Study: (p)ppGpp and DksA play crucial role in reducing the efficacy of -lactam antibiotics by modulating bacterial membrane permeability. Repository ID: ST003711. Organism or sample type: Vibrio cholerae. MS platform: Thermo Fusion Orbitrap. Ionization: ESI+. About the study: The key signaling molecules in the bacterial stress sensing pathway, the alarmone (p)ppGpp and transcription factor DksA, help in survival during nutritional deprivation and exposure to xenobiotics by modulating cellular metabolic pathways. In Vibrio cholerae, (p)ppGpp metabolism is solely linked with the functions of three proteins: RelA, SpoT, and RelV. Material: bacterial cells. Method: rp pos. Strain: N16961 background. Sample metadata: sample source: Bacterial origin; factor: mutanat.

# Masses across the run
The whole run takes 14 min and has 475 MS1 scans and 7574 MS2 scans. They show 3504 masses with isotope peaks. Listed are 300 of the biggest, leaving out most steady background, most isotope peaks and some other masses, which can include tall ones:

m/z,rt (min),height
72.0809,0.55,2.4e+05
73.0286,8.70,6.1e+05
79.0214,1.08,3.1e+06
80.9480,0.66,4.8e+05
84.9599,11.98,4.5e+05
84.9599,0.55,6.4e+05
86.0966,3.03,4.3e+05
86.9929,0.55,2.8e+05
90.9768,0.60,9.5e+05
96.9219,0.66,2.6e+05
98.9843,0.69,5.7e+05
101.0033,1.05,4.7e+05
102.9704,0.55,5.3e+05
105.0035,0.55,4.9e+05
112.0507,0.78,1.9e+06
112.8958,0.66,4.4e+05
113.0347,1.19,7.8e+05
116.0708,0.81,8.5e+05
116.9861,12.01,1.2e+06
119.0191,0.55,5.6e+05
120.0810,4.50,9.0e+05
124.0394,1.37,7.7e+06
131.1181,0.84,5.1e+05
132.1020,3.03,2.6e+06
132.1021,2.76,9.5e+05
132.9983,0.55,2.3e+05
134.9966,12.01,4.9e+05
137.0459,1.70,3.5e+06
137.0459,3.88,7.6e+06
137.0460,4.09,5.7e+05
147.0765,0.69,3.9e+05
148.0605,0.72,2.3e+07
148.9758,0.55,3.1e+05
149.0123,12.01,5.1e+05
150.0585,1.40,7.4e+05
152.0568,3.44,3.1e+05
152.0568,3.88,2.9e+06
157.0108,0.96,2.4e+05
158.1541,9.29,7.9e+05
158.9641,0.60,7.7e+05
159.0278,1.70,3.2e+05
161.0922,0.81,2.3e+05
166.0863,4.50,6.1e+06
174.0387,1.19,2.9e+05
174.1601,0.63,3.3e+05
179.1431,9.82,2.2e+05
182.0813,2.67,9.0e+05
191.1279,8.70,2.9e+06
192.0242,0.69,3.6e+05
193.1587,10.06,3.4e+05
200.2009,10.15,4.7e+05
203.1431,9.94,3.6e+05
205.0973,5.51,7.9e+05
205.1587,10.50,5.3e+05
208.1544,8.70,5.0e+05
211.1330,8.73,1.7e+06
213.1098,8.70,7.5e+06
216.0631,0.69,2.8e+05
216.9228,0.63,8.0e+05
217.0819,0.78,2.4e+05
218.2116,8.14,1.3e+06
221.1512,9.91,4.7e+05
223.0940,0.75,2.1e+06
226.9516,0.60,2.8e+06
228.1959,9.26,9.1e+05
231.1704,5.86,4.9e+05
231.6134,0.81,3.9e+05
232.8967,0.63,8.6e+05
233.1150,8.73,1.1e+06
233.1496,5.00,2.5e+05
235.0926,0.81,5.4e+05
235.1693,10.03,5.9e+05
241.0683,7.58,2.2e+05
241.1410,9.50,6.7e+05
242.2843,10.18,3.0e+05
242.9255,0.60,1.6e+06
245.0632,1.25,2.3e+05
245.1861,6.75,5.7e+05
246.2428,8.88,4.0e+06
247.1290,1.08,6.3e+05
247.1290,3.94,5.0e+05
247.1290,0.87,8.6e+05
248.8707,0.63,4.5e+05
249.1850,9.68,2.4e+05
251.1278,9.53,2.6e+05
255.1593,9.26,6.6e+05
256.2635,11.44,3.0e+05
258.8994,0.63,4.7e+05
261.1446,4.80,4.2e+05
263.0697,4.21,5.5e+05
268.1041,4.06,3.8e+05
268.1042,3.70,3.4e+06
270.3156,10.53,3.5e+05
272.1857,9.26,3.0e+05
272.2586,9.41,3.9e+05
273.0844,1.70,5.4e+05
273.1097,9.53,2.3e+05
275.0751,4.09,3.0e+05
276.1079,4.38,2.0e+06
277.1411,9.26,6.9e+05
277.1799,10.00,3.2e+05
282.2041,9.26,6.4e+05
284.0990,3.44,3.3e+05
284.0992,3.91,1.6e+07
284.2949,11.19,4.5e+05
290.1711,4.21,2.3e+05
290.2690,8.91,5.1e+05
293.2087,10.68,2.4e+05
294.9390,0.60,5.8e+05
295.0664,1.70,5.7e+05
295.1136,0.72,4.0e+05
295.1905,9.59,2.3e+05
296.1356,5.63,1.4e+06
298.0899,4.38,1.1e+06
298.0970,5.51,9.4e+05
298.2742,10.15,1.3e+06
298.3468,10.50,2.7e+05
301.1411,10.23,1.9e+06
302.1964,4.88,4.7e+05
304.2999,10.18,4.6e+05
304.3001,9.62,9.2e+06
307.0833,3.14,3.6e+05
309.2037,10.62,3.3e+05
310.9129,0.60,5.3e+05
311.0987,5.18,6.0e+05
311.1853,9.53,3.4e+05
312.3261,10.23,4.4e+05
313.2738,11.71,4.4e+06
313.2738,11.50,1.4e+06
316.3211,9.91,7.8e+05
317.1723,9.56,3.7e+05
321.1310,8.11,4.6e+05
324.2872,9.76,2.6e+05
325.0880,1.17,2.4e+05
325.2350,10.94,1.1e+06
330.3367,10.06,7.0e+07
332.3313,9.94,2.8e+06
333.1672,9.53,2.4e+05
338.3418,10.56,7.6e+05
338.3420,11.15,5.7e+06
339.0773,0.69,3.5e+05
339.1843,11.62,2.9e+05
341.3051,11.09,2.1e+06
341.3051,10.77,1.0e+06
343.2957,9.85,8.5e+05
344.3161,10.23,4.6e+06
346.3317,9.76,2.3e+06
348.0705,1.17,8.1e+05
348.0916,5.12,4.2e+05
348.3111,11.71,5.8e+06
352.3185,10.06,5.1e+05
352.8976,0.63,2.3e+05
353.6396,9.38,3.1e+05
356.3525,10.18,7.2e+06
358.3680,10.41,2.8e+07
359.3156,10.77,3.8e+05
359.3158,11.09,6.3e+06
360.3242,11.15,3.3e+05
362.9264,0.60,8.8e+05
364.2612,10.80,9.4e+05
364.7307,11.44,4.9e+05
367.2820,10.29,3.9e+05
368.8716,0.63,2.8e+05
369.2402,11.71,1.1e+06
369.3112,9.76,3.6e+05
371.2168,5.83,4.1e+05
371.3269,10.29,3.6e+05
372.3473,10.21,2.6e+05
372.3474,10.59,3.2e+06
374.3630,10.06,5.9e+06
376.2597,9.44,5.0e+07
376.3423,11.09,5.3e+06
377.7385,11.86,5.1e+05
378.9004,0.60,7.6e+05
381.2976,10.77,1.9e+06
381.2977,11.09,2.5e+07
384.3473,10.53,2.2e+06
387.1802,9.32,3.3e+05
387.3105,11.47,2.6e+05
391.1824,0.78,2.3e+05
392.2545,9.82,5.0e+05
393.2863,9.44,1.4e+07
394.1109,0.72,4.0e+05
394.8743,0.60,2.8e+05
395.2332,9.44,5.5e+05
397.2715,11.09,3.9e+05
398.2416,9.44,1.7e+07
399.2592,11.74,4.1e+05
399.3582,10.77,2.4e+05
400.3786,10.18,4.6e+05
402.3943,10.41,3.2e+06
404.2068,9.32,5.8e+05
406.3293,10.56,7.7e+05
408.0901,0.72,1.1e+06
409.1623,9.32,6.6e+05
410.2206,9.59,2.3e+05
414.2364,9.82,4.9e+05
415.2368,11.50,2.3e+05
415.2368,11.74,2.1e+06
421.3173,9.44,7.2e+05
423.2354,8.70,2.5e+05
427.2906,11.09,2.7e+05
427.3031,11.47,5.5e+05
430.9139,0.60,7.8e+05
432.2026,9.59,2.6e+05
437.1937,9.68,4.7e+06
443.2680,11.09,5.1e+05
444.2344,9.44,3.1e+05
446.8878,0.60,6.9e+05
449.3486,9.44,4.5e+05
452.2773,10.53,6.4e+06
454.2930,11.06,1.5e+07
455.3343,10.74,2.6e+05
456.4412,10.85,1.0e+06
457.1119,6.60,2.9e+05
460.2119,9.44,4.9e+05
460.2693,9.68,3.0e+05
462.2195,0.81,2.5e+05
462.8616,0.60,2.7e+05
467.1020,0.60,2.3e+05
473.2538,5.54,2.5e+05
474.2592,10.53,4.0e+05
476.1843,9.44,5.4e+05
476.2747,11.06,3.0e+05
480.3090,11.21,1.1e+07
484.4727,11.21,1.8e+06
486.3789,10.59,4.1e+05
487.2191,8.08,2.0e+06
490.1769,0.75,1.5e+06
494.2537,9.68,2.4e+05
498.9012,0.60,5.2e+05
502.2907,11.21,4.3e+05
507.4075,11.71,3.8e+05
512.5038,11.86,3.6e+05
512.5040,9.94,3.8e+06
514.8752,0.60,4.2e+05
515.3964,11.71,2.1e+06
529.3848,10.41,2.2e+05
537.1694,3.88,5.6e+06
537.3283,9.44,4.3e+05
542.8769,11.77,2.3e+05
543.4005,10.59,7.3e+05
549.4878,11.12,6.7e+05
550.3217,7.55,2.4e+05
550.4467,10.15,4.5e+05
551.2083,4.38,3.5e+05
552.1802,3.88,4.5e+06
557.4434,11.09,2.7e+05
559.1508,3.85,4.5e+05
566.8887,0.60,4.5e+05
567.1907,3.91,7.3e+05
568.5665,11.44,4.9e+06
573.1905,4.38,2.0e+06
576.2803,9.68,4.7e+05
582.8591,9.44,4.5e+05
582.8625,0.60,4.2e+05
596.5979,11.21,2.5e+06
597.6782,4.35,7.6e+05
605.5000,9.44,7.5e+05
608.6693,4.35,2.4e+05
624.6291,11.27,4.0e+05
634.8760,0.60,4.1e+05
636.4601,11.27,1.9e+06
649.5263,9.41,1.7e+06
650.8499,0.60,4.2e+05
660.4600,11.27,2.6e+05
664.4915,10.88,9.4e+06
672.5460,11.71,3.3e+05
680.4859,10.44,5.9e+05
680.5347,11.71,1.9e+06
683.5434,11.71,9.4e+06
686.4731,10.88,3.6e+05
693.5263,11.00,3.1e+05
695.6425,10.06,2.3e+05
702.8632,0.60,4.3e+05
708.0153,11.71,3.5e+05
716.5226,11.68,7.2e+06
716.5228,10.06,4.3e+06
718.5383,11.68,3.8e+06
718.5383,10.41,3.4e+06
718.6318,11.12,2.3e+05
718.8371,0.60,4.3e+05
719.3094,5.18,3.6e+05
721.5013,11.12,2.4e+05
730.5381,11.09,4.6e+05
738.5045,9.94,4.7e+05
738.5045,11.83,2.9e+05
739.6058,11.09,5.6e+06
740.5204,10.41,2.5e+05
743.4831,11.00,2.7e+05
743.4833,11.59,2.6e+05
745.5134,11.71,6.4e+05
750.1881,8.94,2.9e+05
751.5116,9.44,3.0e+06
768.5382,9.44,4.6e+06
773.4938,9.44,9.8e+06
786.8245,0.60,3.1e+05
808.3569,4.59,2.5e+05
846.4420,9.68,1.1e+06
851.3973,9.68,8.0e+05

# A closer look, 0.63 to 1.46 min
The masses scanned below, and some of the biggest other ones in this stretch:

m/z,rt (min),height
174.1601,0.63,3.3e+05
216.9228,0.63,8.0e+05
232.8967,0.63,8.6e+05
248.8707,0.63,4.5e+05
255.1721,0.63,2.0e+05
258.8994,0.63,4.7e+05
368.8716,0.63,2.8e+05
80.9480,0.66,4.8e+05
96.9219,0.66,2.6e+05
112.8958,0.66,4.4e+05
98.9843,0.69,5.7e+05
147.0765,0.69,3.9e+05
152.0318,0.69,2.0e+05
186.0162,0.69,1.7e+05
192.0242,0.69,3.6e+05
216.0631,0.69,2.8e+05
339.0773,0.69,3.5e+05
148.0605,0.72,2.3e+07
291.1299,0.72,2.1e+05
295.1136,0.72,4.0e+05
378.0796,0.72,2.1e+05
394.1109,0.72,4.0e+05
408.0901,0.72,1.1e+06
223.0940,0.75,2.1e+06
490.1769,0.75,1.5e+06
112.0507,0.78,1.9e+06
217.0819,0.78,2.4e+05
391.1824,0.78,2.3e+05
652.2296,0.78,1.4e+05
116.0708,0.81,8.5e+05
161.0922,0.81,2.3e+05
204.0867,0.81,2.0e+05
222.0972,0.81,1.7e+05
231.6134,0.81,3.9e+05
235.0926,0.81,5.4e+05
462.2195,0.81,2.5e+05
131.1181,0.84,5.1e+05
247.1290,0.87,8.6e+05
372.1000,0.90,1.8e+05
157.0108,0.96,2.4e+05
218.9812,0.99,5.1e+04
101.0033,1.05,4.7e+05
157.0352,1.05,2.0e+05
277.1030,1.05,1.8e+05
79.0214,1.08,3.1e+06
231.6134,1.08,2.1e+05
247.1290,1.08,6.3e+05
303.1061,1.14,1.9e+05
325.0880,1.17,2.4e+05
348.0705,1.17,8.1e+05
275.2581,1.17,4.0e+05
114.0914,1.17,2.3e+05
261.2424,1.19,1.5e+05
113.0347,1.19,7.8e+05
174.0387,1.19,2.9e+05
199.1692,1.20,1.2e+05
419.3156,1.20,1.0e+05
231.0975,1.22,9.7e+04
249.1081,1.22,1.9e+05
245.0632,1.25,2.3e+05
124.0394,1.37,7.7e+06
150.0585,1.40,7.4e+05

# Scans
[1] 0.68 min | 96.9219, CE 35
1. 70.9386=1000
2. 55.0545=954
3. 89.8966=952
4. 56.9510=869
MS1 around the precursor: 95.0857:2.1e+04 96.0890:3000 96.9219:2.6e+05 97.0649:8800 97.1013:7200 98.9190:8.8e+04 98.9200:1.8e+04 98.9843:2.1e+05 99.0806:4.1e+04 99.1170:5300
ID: Likely inorganic or metal-containing ion. Estimated probability 0.65.

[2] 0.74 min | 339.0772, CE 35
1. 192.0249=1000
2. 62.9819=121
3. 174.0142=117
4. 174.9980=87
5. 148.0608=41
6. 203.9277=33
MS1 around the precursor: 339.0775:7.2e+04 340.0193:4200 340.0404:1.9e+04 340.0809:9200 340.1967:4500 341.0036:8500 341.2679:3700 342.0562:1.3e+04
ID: No formula scored well. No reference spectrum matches.

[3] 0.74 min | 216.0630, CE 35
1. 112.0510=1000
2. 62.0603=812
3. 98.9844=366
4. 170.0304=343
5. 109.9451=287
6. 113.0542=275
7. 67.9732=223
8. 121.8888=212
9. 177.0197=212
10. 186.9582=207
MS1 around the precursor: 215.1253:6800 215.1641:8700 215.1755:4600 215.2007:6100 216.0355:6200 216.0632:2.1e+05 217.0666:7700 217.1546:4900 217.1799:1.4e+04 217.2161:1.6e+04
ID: Best ion formula, uncertain: C5H15NO6P+.

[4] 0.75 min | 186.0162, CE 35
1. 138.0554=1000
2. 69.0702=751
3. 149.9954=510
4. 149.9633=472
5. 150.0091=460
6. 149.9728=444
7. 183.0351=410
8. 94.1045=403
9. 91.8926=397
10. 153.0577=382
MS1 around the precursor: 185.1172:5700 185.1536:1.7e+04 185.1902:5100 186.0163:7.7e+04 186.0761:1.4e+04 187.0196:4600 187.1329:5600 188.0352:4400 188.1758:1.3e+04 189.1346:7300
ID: Ion formula C5H9KNO4+; adduct and structure open. This ion alone may not settle the call. Much of the strong signal is not assigned to this ion.

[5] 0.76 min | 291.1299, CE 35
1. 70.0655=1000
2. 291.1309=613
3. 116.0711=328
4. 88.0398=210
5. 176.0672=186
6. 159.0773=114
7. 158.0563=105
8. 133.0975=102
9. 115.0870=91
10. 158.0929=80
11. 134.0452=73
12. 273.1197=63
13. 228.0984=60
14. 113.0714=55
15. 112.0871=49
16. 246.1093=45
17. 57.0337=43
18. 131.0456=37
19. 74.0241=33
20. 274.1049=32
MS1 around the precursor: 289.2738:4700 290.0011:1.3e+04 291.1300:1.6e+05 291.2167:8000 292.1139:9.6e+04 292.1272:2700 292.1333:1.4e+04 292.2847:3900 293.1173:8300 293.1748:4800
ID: [M+H]+ of C10H18N4O6. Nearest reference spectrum Argininosuccinic acid, N=C(NCCCC(N)C(=O)O)NC(CC(=O)O)C(=O)O; the fit is partial, so an isomer is as likely.
Peaks: 291.1309 precursor | 273.1197 C10H17N4O5+ (loss of H2O) | 246.1093 C9H16N3O5+ (loss of CH3NO) | 228.0984 C9H14N3O4+ (loss of CH5NO2) | 176.0672 C5H10N3O4+ | 159.0773 C6H11N2O3+ | 158.0563 C5H8N3O3+ | 134.0452 C4H8NO4+ | 133.0975 C5H13N2O2+ | 131.0456 C4H7N2O3+ | 116.0711 C5H10NO2+ | 115.0870 C5H11N2O+ | 113.0714 C5H9N2O+ | 112.0871 C5H10N3+ | 88.0398 C3H6NO2+ | 70.0655 C4H8N+

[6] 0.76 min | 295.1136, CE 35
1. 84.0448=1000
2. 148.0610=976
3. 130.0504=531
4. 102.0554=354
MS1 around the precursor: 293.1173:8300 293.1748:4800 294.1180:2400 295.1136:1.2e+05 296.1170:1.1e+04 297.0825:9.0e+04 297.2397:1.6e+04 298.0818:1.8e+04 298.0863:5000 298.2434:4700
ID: Ion formula C10H19N2O8+; adduct and structure open. Estimated probability 1.00. Class: Carboxylic acids and derivatives.
Peaks: 148.0610 C5H10NO4+ | 130.0504 C5H8NO3+ | 102.0554 C4H8NO2+ | 84.0448 C4H6NO+

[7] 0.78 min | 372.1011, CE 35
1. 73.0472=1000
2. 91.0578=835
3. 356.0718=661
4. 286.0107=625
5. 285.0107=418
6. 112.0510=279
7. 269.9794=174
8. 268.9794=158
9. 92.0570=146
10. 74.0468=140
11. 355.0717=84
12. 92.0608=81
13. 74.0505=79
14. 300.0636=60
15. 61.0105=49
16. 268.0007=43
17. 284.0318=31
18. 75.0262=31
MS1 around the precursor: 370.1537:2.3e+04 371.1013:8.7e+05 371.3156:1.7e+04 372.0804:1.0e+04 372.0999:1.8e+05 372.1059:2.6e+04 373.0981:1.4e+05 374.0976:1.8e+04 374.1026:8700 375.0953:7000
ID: Likely metal adduct ion. This scan alone may not settle the call. Estimated probability 0.91.

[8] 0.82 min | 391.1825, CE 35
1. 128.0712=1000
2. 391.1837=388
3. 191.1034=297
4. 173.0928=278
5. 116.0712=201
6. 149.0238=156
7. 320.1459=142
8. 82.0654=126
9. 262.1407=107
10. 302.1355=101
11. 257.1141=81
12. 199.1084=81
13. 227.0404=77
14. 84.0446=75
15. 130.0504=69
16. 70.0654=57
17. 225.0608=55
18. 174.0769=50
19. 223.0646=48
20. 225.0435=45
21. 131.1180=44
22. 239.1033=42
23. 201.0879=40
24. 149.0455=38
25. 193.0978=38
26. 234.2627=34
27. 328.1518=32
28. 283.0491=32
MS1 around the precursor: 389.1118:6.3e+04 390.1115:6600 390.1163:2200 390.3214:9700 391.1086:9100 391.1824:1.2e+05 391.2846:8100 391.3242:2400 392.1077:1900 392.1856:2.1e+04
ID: Ion C15H27N4O8+, likely [M+H]+ of C15H26N4O8; structure open. Estimated probability 0.99.
Candidates for C15H26N4O8 [M+H]+, with the chance of each: alanyl-gamma-glutamyl-meso-diaminopimelic acid, CC(N)C(=O)NC(CCC(=O)NC(CCCC(N)C(=O)O)C(=O)O)C(=O)O (0.48) | CC(NC(=O)C(CCCC(N)C(=O)O)NC(=O)CCC(N)C(=O)O)C(=O)O (0.07) | other (0.45)
Peaks: 391.1837 precursor | 320.1459 C12H22N3O7+ (loss of C3H5NO) | 302.1355 C12H20N3O6+ (loss of C3H7NO2) | 262.1407 C10H20N3O5+ | 257.1141 C11H17N2O5+ | 239.1033 C11H15N2O4+ | 225.0608 C7H13O8+ | 199.1084 C9H15N2O3+ | 191.1034 C7H15N2O4+ | 174.0769 C7H12NO4+ | 173.0928 C7H13N2O3+ | 149.0238 C8H5O3+ | 131.1180 C6H15N2O+ | 130.0504 C5H8NO3+ | 128.0712 C6H10NO2+ | 116.0712 C5H10NO2+ | 84.0446 C4H6NO+ | 82.0654 C5H8N+ | 70.0654 C4H8N+

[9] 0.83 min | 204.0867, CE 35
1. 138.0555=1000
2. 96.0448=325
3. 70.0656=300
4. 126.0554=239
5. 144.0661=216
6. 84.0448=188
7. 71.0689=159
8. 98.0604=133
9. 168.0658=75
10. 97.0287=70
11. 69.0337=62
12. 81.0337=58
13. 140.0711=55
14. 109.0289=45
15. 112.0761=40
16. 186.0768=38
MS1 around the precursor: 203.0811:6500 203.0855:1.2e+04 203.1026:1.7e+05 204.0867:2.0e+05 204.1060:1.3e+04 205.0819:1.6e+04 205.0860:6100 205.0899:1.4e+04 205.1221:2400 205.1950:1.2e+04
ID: Ion formula C8H14NO5+; adduct and structure open. Estimated probability 1.00.
Peaks: 168.0658 C8H10NO3+ (loss of 2 H2O) | 144.0661 C6H10NO3+ (loss of C2H4O2) | 140.0711 C7H10NO2+ (loss of CH2O2 + H2O) | 138.0555 C7H8NO2+ | 126.0554 C6H8NO2+ (loss of C2H6O3) | 112.0761 C6H10NO+ (loss of C2H4O4) | 109.0289 C6H5O2+ | 98.0604 C5H8NO+ | 97.0287 C5H5O2+ | 96.0448 C5H6NO+ | 84.0448 C4H6NO+ | 81.0337 C5H5O+ | 70.0656 C4H8N+ | 69.0337 C4H5O+

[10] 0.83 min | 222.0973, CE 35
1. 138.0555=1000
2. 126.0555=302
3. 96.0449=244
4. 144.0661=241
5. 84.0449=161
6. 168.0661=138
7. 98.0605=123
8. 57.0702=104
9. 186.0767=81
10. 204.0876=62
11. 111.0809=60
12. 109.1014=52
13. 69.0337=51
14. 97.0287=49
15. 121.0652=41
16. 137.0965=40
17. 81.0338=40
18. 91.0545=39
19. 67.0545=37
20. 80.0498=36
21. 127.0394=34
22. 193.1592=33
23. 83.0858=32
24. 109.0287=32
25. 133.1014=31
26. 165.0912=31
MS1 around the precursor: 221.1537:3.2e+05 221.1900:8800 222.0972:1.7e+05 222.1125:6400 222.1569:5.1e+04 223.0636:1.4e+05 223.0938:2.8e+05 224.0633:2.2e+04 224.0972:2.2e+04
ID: Likely N-acetylglucosamine, CC(=O)NC1C(O)OC(CO)C(O)C1O or a close isomer (C8H15NO6, [M+H]+). Estimated probability 0.73.
Peaks: 204.0876 C8H14NO5+ (loss of H2O) | 186.0767 C8H12NO4+ (loss of 2 H2O) | 168.0661 C8H10NO3+ (loss of 3 H2O) | 144.0661 C6H10NO3+ (loss of C2H6O3) | 138.0555 C7H8NO2+ | 126.0555 C6H8NO2+ | 111.0809 C7H11O+ | 98.0605 C5H8NO+ | 97.0287 C5H5O2+ | 96.0449 C5H6NO+ | 84.0449 C4H6NO+ | 69.0337 C4H5O+ | 57.0702 C4H9+

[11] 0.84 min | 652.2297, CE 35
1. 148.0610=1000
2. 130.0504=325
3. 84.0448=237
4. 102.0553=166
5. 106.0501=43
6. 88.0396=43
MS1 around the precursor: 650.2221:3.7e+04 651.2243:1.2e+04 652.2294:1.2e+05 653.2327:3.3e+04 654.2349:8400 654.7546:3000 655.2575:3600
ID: Fragments with one fitting formula: 148.0610 C5H10NO4+, 130.0504 C5H8NO3+, 102.0553 C4H8NO2+, 84.0448 C4H6NO+. Often a marker: 84.0448 (glutamate or glutamine fragment); isomers are possible. No formula scored well. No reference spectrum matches.

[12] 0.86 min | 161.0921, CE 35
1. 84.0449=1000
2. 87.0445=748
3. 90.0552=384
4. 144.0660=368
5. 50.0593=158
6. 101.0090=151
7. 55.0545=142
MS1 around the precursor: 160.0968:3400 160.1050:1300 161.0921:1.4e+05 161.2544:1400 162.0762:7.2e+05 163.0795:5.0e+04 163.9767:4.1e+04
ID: Ion formula C6H13N2O3+; adduct and structure open. Estimated probability 0.99.
Peaks: 144.0660 C6H10NO3+ (loss of NH3) | 90.0552 C3H8NO2+ (loss of C3H5NO) | 87.0445 C4H7O2+ (loss of C2H6N2O) | 84.0449 C4H6NO+ (loss of C2H7NO2) | 55.0545 C4H7+

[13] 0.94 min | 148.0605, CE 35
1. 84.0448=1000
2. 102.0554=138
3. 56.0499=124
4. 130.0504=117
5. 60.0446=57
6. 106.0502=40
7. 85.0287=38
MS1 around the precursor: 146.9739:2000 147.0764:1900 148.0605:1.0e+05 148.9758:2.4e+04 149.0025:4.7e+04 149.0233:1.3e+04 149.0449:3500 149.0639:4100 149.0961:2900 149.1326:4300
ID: [M+H]+, C5H9NO4, NC(CCC(=O)O)C(=O)O, glutamic acid [level 2].
Peaks: 130.0504 C5H8NO3+ (loss of H2O) | 102.0554 C4H8NO2+ (loss of CH2O2) | 85.0287 C4H5O2+ (loss of CH5NO2) | 84.0448 C4H6NO+ (loss of CH2O2 + H2O) | 56.0499 C3H6N+ (loss of C2H4O4)

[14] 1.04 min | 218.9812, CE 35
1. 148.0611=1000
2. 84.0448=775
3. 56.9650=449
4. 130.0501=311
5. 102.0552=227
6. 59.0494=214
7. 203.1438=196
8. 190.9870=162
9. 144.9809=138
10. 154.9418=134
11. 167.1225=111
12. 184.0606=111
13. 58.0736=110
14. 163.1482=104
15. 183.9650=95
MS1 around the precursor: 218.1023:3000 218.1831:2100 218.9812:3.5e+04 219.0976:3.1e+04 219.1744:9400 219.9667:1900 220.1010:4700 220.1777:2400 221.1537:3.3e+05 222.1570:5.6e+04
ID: No formula scored well. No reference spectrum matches. The spectrum may be mixed.

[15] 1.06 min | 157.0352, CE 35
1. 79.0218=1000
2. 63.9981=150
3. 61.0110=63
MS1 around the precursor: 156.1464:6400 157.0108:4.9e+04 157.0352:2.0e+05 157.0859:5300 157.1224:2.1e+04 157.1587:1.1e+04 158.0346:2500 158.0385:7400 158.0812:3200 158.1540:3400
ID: Ion formula C4H13O2S2+; adduct and structure open. Estimated probability 0.98.
Peaks: 79.0218 C2H7OS+ (loss of C2H6OS) | 61.0110 C2H5S+

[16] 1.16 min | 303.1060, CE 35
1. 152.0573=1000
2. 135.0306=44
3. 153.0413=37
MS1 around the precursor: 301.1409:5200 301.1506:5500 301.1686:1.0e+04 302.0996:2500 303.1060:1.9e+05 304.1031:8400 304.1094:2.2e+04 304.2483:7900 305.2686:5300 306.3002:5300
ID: Ion formula C10H11N10O2+; adduct and structure open. Estimated probability 0.92.
Peaks: 152.0573 C5H6N5O+ | 135.0306 C5H3N4O+

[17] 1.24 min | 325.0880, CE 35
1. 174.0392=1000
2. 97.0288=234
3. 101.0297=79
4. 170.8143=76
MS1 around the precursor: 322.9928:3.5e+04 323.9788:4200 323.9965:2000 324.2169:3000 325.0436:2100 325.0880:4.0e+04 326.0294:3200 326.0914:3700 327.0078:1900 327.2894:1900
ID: [2M+Na]+ of C5H5N5O, probably guanine, Nc1nc(O)c2[nH]cnc2n1. This ion alone may not settle the call. Estimated probability 0.86.
Peaks: 174.0392 C5H5N5NaO+

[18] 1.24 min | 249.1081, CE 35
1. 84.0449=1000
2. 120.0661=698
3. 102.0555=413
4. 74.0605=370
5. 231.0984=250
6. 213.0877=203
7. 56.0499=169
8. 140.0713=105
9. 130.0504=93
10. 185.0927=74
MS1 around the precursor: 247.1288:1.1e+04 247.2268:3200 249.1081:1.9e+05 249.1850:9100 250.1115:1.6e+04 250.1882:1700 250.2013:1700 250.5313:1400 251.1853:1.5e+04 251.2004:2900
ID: [M+H]+ of C9H16N2O6, probably gamma-glutamylthreonine, CC(O)C(NC(=O)CCC(N)C(=O)O)C(=O)O. Estimated probability 0.76.
Candidates for C9H16N2O6 [M+H]+, with the chance of each: gamma-glutamylthreonine, CC(O)C(NC(=O)CCC(N)C(=O)O)C(=O)O (0.76) | other (0.24)
Peaks: 231.0984 C9H15N2O5+ (loss of H2O) | 213.0877 C9H13N2O4+ (loss of 2 H2O) | 185.0927 C8H13N2O3+ (loss of CH2O2 + H2O) | 140.0713 C7H10NO2+ | 130.0504 C5H8NO3+ from *C(=O)CCC(N)C(=O)O | 120.0661 C4H10NO3+ from *NC(C(=O)O)C(C)O | 102.0555 C4H8NO2+ from *CCC(N)C(=O)O | 84.0449 C4H6NO+ | 74.0605 C3H8NO+ | 56.0499 C3H6N+

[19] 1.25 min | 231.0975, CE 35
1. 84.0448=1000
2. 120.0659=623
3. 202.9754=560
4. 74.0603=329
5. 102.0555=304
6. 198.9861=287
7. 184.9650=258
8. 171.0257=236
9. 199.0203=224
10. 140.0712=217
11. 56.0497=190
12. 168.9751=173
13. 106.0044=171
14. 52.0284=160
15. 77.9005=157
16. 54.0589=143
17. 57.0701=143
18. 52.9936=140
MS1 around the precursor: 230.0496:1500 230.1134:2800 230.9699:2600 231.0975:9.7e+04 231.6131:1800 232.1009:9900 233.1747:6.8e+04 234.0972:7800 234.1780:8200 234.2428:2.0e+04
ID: Comes out with scan 18, and together they fit one molecule, C9H16N2O6, as [M+H]+ there and [M+H-H2O]+ here. That would make the ion C9H15N2O5+.
Candidates for C9H14N2O5 [M+H]+, with the chance of each: CC(O)C(NC(=O)C1CCC(=O)N1)C(=O)O (0.15) | other (0.85)
Peaks: 140.0712 C7H10NO2+ (loss of C2H5NO3) | 120.0659 C4H10NO3+ | 102.0555 C4H8NO2+ | 84.0448 C4H6NO+ | 74.0603 C3H8NO+ | 57.0701 C4H9+ | 56.0497 C3H6N+

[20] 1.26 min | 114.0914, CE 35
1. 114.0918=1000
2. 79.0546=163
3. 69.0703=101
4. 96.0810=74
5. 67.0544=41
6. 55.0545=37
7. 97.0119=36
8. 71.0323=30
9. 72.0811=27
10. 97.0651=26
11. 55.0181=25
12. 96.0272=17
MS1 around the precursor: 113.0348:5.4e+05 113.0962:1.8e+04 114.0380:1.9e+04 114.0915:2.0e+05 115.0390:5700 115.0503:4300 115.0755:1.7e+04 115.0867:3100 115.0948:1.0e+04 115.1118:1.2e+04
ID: Ion formula C6H12NO+; adduct and structure open. Estimated probability 1.00.
Peaks: 114.0918 precursor | 97.0651 C6H9O+ (loss of NH3) | 96.0810 C6H10N+ (loss of H2O) | 79.0546 C6H7+ (loss of H2O + NH3) | 72.0811 C4H10N+ (loss of C2H2O) | 69.0703 C5H9+ (loss of CH3NO) | 67.0544 C5H7+ (loss of CH5NO) | 55.0545 C4H7+ (loss of C2H5NO) | 55.0181 C3H3O+ (loss of C3H9N)

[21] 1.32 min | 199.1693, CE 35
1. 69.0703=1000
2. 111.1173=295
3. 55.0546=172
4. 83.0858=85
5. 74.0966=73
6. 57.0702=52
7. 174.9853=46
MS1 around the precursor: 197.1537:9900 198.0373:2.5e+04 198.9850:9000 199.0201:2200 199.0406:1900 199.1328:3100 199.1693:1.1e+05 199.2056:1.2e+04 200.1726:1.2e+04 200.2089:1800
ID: Ion formula C12H23O2+; adduct and structure open. Estimated probability 1.00.
Peaks: 111.1173 C8H15+ (loss of C4H8O2) | 83.0858 C6H11+ | 69.0703 C5H9+ | 57.0702 C4H9+ | 55.0546 C4H7+

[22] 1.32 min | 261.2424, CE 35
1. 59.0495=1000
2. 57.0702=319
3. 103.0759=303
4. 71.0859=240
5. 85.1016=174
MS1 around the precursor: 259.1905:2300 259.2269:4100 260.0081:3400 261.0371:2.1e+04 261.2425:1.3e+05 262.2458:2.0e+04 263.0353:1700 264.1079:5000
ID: Ion C15H33O3+, likely [M+H]+ of C15H32O3; structure open. Estimated probability 0.96.
Candidates for C15H32O3 [M+H]+, with the chance of each: 1-[2-(2-methoxyethoxy)ethoxy]decane, CCCCCCCCCCOCCOCCOC (0.45) | other (0.55)
Peaks: 103.0759 C5H11O2+ | 85.1016 C6H13+ | 71.0859 C5H11+ | 59.0495 C3H7O+ | 57.0702 C4H9+

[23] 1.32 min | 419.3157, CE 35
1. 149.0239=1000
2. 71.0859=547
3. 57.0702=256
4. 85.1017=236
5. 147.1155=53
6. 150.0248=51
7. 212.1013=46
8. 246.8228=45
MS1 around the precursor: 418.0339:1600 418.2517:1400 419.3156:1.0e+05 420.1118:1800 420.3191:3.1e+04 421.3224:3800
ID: C26H43O4+ fits the precursor's mass; [M+H]+ of C26H42O4. Structure not assigned.
Peaks: 149.0239 C8H5O3+ | 85.1017 C6H13+ | 71.0859 C5H11+ | 57.0702 C4H9+

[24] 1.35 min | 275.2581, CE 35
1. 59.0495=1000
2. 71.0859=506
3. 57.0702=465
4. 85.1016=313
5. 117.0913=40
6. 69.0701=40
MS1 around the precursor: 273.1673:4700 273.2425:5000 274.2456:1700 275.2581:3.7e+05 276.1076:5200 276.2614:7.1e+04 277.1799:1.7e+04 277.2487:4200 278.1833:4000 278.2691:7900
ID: Ion C16H35O3+, likely [M+H]+ of C16H34O3; structure open. Estimated probability 0.99.
Candidates for C16H34O3 [M+H]+, with the chance of each: 1-(1-decoxypropan-2-yloxy)propan-2-ol, CCCCCCCCCCOCC(C)OCC(C)O (0.11) | CC(C)CCCC(C)CCOCC(C)OCC(C)O (in silico) (0.08) | other (0.81)
Peaks: 117.0913 C6H13O2+ | 85.1016 C6H13+ | 71.0859 C5H11+ | 69.0701 C5H9+ | 59.0495 C3H7O+ | 57.0702 C4H9+

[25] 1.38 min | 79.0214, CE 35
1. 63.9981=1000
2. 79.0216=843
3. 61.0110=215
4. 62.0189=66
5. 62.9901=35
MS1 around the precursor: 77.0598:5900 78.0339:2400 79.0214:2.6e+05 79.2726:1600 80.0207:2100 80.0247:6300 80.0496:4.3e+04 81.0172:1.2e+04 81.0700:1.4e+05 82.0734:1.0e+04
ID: Best structure, with high confidence: Dimethyl sulfoxide, C[S+](C)[O-] (C2H6OS, [M+H]+). Estimated probability 0.91.
Candidates for C2H6OS [M+H]+, with the chance of each: Dimethyl sulfoxide, C[S+](C)[O-] (0.91) | other (0.09)
Peaks: 79.0216 precursor | 61.0110 C2H5S+ (loss of H2O)

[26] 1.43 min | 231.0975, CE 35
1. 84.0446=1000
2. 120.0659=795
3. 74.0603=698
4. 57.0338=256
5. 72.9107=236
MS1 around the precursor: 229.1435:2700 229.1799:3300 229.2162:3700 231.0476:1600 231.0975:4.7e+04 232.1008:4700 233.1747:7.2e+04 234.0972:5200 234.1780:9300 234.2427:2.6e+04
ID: Elutes with scan 18, and together they fit one molecule, C9H16N2O6, as [M+H]+ there and [M+H-H2O]+ here. So this ion is probably C9H15N2O5+.
Peaks: 120.0659 C4H10NO3+ | 84.0446 C4H6NO+ | 74.0603 C3H8NO+ | 57.0338 C3H5O+

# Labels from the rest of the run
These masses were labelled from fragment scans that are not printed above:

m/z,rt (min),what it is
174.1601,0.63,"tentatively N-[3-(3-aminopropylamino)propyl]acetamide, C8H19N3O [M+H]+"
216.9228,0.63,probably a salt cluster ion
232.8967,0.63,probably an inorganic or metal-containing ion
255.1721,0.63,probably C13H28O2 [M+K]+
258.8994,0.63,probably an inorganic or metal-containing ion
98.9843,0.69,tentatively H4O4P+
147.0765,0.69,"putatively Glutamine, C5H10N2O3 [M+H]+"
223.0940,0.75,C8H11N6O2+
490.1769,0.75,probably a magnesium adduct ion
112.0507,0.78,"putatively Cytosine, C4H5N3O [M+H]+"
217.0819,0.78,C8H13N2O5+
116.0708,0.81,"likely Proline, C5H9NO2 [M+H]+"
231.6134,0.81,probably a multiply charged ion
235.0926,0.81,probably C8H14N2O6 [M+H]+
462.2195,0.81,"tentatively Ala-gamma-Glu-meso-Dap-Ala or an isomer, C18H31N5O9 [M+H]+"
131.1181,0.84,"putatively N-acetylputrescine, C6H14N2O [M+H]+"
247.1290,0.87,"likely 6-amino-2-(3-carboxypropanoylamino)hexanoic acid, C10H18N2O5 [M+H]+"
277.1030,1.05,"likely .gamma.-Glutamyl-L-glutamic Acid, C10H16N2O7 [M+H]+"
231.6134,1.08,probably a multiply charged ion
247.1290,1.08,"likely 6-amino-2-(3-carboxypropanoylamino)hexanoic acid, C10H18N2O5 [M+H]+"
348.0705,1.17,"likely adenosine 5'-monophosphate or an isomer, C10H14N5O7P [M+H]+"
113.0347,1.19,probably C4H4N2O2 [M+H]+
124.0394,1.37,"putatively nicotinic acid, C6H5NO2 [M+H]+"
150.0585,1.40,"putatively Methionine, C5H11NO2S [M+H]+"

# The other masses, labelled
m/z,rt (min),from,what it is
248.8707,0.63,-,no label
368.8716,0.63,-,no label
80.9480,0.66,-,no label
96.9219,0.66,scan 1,probably an inorganic or metal-containing ion
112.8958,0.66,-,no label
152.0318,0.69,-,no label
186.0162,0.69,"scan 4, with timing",probably [M+K]+ of the molecule that gives 148.0605 (putatively glutamic acid)
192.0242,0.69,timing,probably [M+2Na-H]+ of the molecule that gives 148.0605 (putatively glutamic acid)
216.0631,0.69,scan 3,tentatively C5H15NO6P+
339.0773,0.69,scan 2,no label
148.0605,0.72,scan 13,"putatively glutamic acid, C5H9NO4 [M+H]+"
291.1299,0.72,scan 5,"tentatively Argininosuccinic acid or an isomer, C10H18N4O6 [M+H]+"
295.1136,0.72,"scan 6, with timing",probably [2M+H]+ of the molecule that gives 148.0605 (putatively glutamic acid)
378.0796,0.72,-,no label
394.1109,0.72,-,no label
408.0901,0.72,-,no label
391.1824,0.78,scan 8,probably C15H26N4O8 [M+H]+
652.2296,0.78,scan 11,no label
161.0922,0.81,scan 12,C6H13N2O3+
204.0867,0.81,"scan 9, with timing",probably [M+H-H2O]+ of the molecule that gives 222.0972 (likely N-acetylglucosamine or an isomer)
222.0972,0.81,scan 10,"likely N-acetylglucosamine or an isomer, C8H15NO6 [M+H]+"
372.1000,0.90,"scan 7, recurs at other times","probably a metal adduct ion (perhaps background, or a peak's tail)"
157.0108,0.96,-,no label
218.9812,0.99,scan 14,no label
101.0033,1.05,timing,"probably [M+Na]+ of the molecule that gives 79.0214 (Dimethyl sulfoxide), usually a lab contaminant"
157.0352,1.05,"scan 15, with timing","probably [2M+H]+ of the molecule that gives 79.0214 (Dimethyl sulfoxide), usually a lab contaminant"
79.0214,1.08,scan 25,"Dimethyl sulfoxide, C2H6OS [M+H]+, usually a lab contaminant"
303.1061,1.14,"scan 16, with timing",probably [2M+H]+ of the molecule that gives 325.0880 (likely guanine)
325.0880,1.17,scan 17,"likely guanine, C5H5N5O [2M+Na]+"
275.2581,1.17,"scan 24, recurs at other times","probably C16H34O3 [M+H]+ (perhaps background, or a peak's tail)"
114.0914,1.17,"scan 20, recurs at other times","C6H12NO+ (perhaps background, or a peak's tail)"
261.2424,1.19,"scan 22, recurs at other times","probably C15H32O3 [M+H]+ (perhaps background, or a peak's tail)"
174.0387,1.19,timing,probably [M+Na]+ of the molecule that gives 325.0880 (likely guanine)
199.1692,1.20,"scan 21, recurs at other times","C12H23O2+ (perhaps background, or a peak's tail)"
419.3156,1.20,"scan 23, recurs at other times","probably C26H42O4 [M+H]+ (perhaps background, or a peak's tail)"
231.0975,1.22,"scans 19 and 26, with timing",probably [M+H-H2O]+ of the molecule that gives 249.1081 (likely gamma-glutamylthreonine)
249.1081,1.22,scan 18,"likely gamma-glutamylthreonine, C9H16N2O6 [M+H]+"
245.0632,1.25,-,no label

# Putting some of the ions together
- At 0.72 min, 4 masses probably come from one molecule, putatively glutamic acid (C5H9NO4): 148.0605 [M+H]+, 186.0162 [M+K]+, 192.0242 [M+2Na-H]+ and 295.1136 [2M+H]+.
- At 0.81 min, 2 masses probably come from one molecule, likely N-acetylglucosamine or an isomer (C8H15NO6): 222.0972 [M+H]+ and 204.0867 [M+H-H2O]+.
- At 1.08 min, 3 masses probably come from one molecule, Dimethyl sulfoxide (C2H6OS), usually a lab contaminant: 79.0214 [M+H]+, 101.0033 [M+Na]+ and 157.0352 [2M+H]+.
- At 1.17 min, 3 masses probably come from one molecule, likely guanine (C5H5N5O): 325.0880 [2M+Na]+, 174.0387 [M+Na]+ and 303.1061 [2M+H]+.
- At 1.22 min, 2 masses probably come from one molecule, likely gamma-glutamylthreonine (C9H16N2O6): 249.1081 [M+H]+ and 231.0975 [M+H-H2O]+.